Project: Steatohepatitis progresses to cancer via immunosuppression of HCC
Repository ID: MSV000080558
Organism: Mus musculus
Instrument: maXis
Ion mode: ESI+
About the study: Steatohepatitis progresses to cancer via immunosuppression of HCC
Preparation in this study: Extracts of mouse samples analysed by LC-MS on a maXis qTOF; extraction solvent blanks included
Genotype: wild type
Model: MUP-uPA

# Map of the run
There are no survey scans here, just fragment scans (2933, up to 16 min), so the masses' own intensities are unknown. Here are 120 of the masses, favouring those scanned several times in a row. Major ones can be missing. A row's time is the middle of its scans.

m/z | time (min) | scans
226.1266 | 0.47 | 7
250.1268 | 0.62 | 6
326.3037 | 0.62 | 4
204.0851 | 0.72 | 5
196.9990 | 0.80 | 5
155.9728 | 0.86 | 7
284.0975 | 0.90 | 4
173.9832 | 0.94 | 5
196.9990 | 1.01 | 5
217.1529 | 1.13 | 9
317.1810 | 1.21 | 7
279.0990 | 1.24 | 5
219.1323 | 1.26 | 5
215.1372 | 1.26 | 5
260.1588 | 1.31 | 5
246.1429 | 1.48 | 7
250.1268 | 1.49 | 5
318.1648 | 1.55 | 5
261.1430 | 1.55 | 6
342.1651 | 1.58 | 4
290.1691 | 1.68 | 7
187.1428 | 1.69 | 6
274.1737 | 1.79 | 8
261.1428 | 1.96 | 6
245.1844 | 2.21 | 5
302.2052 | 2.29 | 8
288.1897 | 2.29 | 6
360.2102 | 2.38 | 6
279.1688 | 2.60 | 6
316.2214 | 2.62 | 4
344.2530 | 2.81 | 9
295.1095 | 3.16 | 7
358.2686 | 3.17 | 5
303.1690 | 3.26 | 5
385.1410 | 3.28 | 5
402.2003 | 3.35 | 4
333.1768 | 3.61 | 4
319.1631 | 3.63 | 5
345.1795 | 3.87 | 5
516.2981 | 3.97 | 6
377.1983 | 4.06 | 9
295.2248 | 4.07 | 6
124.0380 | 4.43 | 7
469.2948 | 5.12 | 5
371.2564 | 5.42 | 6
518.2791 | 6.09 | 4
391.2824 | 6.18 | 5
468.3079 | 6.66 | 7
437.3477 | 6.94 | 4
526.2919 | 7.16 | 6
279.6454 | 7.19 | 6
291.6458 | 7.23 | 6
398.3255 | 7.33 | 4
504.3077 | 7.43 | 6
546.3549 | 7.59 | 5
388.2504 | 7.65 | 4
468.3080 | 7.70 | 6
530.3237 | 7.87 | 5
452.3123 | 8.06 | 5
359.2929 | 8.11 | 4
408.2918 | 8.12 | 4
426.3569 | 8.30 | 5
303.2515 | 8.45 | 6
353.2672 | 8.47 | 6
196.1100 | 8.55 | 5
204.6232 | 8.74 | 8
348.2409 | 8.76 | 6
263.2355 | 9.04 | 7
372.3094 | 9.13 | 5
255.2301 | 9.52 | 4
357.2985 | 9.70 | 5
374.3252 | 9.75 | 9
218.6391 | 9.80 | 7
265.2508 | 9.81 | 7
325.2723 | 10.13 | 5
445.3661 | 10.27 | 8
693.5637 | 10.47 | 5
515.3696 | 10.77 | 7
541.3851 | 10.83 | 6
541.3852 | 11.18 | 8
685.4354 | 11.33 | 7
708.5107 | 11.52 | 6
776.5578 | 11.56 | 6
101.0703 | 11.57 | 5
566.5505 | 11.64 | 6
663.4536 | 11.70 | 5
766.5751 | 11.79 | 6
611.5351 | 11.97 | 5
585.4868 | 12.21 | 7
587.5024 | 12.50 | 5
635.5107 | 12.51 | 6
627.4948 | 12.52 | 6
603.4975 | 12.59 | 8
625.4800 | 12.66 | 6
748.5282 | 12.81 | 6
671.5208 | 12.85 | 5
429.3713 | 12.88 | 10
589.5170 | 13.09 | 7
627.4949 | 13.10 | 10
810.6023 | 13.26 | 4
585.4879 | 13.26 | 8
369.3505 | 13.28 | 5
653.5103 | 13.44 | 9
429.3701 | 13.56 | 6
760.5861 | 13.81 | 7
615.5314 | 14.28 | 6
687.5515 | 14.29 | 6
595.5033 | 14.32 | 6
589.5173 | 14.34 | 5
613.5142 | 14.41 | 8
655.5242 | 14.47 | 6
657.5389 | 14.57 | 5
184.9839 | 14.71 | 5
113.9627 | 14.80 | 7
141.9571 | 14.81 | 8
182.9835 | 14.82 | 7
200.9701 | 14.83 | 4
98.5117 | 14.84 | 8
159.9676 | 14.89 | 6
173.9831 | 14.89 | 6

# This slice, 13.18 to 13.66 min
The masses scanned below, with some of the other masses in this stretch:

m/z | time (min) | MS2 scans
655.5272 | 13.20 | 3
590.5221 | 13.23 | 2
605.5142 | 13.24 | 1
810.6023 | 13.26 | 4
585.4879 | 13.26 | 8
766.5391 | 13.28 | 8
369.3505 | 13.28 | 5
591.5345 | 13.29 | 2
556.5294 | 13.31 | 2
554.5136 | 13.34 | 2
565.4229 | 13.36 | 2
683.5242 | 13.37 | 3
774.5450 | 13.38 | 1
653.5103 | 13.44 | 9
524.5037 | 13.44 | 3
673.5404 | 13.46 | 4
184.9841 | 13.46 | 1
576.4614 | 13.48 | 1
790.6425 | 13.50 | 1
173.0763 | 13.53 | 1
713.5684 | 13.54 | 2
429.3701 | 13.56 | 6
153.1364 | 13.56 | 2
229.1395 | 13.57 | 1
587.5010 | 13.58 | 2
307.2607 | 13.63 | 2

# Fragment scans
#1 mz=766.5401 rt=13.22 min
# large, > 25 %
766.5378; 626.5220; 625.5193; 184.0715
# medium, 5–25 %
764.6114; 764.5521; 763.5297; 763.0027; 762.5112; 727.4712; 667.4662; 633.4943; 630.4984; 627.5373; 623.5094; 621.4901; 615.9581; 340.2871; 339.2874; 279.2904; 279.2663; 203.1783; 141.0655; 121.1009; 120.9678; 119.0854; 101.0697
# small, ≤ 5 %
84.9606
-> Best ion formula, uncertain: C43H77NO8P+. Estimated probability 0.89. Likely class: Glycerophospholipids.
Peak assignments:
- 119.0854 = C9H11+
- 120.9678 = C2H2O4P+
- 121.1009 = C9H13+
- 141.0655 = C4H14O3P+
- 184.0715 = C5H15NO4P+
- 203.1783 = C15H23+
- 279.2663 = C19H35O+
- 339.2874 = C21H39O3+
- 623.5094 = C38H72O4P+
- 625.5193 = C41H69O4+
- 630.4984 = C39H69NO3P+
- 633.4943 = C39H70O4P+
- 667.4662 = C38H68O7P+ loss of C5H9NO
- 766.5378 = precursor

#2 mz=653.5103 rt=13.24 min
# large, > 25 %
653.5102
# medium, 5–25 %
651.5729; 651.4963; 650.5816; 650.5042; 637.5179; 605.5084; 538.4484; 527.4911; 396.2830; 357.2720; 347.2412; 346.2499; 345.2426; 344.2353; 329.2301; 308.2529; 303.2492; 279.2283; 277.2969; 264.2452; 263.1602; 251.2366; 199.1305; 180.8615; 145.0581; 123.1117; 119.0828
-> Precursor loses CH4S to 605.5084. No formula scored well. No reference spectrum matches.

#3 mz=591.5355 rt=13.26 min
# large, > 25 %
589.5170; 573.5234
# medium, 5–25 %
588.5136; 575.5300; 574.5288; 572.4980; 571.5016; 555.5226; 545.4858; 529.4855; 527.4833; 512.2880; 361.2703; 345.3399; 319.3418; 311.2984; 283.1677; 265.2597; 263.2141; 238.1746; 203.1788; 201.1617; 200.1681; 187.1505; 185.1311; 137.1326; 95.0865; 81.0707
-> Ion formula C38H71O4+; adduct and structure open. A better scan would help confirm this.

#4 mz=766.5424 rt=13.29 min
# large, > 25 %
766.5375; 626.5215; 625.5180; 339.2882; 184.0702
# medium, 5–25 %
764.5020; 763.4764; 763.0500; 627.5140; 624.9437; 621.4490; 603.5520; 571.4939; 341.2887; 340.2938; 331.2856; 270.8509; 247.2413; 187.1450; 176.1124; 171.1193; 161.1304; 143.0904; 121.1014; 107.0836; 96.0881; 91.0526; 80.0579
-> Best ion formula, uncertain: C43H77NO8P+. Estimated probability 0.58. Likely class: Glycerophospholipids.
Peak assignments:
- 91.0526 = C7H7+
- 107.0836 = C8H11+
- 121.1014 = C9H13+
- 161.1304 = C12H17+
- 184.0702 = C5H15NO4P+
- 187.1450 = C14H19+
- 247.2413 = C18H31+
- 339.2882 = C21H39O3+
- 625.5180 = C41H69O4+
- 766.5375 = precursor

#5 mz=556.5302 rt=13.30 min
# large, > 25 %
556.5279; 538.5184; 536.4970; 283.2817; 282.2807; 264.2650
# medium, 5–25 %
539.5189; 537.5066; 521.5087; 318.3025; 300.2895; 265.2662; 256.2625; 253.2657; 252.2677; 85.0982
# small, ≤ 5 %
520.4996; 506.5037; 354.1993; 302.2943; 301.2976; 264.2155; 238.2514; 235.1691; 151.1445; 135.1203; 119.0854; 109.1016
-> A weak lead: Cer 34:0;O3, C34H69NO4, [M+H]+. Estimated probability 0.69.
Peak assignments:
- 109.1016 = C8H13+
- 119.0854 = C9H11+
- 235.1691 = C15H23O2+
- 238.2514 = C16H32N+
- 252.2677 = C17H34N+
- 256.2625 = C16H34NO+
- 264.2155 = C13H30NO4+
- 264.2650 = C18H34N+
- 300.2895 = C18H38NO2+
- 538.5184 = C34H68NO3+ loss of H2O
- 556.5279 = precursor

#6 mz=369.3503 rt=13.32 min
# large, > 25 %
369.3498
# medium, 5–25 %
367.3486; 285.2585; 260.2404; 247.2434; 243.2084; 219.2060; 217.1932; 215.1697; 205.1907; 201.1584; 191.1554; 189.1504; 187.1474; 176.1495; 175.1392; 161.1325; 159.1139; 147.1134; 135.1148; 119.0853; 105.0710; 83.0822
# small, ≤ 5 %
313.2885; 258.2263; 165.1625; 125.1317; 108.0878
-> Tentatively Cholesterol, CC(C)CCCC(C)C1CCC2C3CC=C4CC(O)CCC4(C)C3CCC12C or a related isomer (C27H46O, [M+H-H2O]+).

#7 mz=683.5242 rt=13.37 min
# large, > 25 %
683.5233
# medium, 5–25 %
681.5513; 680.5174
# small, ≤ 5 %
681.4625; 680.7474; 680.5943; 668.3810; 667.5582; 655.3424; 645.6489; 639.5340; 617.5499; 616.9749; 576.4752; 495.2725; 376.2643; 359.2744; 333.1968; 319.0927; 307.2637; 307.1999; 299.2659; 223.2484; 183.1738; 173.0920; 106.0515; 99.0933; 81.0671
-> Precursor loses CO2 to 639.5340. No formula scored well. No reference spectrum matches.

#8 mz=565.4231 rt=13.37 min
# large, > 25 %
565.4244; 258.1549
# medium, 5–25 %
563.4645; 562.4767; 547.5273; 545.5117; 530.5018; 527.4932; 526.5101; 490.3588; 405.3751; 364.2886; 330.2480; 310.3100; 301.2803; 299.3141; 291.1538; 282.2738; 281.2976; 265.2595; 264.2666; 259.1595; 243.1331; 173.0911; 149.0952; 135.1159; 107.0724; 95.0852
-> By mass alone: 135.1159 C10H15+, 95.0852 C7H11+. No formula scored well. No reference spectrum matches.

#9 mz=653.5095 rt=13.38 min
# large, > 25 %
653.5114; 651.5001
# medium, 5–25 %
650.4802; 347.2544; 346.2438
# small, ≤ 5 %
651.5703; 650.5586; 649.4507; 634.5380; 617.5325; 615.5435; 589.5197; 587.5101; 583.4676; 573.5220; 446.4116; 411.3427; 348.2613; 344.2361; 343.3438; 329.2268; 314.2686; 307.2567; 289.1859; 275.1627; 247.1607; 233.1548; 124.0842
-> Best ion formula, uncertain: C40H70NaO5+. Another ion of the same compound would help confirm this.

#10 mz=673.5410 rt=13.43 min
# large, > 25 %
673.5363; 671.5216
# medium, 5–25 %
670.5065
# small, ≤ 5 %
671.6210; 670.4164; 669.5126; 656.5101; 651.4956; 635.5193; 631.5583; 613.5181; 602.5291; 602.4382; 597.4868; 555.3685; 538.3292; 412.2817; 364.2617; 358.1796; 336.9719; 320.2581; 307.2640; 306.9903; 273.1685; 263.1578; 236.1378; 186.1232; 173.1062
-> Best ion formula, uncertain: C42H73O6+. A better scan would help confirm this.

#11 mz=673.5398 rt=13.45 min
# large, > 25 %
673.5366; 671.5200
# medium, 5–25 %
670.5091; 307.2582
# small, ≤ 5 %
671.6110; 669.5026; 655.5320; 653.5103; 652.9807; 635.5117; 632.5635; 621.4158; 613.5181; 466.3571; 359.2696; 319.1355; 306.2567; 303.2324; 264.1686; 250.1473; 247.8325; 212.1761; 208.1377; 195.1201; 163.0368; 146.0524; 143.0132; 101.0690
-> Best ion formula, uncertain: C42H73O6+. A better scan would help confirm this.

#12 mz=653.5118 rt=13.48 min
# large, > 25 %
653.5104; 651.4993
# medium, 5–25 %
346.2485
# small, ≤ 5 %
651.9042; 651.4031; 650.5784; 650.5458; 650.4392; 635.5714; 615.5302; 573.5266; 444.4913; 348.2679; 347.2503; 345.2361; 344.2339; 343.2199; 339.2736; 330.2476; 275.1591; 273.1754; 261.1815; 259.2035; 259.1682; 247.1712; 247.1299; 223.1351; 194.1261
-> Best ion formula, uncertain: C40H70NaO5+. Another ion of the same compound would help confirm this.

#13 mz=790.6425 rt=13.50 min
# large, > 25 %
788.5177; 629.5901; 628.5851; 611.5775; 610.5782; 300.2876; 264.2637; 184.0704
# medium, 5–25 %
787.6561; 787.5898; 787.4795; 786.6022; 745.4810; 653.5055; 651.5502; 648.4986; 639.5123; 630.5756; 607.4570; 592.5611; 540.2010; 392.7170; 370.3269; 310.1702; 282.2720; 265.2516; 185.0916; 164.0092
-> Probably HexCer 38:0;O4, C44H87NO10, as [M+H]+. Estimated probability 0.83.
Peak assignments:
- 265.2516 = C18H33O+
- 300.2876 = C18H38NO2+
- 370.3269 = C22H44NO3+
- 592.5611 = C38H74NO3+
- 610.5782 = C38H76NO4+
- 611.5775 = C42H75O2+
- 628.5851 = C38H78NO5+
- 630.5756 = C41H76NO3+
- 648.4986 = C35H70NO9+

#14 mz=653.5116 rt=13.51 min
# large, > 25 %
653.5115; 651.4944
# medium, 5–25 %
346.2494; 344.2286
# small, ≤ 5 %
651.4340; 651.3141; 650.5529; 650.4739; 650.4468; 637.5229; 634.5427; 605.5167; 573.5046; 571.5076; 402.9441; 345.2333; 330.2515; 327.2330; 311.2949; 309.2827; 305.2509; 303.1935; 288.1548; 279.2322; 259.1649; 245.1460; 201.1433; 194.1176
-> Best ion formula, uncertain: C40H70NaO5+. Another ion of the same compound would help confirm this.

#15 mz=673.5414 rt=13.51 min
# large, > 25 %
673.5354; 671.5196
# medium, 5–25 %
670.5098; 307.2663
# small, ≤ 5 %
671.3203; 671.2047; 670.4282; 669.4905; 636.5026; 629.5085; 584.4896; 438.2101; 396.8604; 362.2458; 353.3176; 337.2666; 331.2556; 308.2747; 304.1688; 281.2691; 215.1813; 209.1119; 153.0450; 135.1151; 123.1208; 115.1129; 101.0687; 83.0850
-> Best ion formula, uncertain: C42H73O6+. A better scan would help confirm this.

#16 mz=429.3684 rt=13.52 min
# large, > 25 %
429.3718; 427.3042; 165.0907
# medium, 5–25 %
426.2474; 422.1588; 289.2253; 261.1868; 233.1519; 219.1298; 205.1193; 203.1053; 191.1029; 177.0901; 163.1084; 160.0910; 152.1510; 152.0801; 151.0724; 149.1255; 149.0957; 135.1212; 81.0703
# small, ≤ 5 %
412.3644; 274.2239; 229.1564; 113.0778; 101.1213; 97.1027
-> Best ion formula, uncertain: C29H49O2+. A better scan would help confirm this.

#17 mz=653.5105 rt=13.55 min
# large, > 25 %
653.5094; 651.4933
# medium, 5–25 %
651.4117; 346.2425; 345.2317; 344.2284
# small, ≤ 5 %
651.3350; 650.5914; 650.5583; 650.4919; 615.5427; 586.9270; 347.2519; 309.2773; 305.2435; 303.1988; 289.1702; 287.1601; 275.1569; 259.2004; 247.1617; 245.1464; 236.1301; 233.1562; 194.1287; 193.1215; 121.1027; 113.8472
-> Best ion formula, uncertain: C40H70NaO5+. Another ion of the same compound would help confirm this.

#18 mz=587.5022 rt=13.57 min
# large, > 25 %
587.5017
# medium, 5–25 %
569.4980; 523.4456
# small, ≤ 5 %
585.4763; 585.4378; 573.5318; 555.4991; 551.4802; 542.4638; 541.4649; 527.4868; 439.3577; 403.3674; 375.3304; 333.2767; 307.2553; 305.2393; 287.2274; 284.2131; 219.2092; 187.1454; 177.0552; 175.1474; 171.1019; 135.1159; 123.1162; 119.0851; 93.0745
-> Best ion formula, uncertain: C38H67O4+. A better scan would help confirm this.

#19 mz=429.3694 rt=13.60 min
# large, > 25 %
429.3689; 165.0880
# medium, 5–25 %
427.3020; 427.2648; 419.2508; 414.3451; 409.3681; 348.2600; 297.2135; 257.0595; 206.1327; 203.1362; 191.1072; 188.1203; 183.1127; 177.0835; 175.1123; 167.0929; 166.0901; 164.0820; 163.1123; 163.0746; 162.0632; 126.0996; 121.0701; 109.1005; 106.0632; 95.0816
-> Best ion formula, uncertain: C29H49O2+.

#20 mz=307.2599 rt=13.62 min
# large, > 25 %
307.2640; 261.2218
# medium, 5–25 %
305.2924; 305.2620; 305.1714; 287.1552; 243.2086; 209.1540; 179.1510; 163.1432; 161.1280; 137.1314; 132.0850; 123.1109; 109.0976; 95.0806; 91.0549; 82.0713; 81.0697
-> A weak lead: FA 18:3 ethyl ester, C20H34O2, [M+H]+.

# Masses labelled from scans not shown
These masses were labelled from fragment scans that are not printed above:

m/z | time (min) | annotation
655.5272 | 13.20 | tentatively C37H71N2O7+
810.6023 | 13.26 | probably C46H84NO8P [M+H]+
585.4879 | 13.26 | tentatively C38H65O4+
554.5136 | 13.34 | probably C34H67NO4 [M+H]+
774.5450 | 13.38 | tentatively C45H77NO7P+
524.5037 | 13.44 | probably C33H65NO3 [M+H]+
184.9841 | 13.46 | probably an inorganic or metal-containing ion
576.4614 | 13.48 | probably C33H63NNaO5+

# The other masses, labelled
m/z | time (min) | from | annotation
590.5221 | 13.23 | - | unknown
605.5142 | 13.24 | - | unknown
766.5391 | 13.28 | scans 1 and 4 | tentatively C43H77NO8P+
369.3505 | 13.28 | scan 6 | tentatively Cholesterol or an isomer, C27H46O [M+H-H2O]+
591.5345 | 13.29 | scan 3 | probably C38H71O4+
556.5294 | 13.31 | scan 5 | tentatively Cer 34:0;O3, C34H69NO4 [M+H]+
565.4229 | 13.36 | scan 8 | unknown
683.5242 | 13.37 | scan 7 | unknown
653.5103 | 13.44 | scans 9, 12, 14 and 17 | tentatively C40H70NaO5+
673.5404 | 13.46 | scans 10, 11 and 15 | tentatively C42H73O6+
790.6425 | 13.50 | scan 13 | likely HexCer 38:0;O4, C44H87NO10 [M+H]+
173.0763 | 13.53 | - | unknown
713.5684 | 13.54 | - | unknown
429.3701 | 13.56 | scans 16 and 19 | tentatively C29H49O2+
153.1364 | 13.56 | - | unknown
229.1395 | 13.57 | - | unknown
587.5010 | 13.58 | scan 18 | tentatively C38H67O4+
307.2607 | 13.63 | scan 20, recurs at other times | tentatively FA 18:3 ethyl ester, C20H34O2 [M+H]+ (perhaps background, or a peak's tail)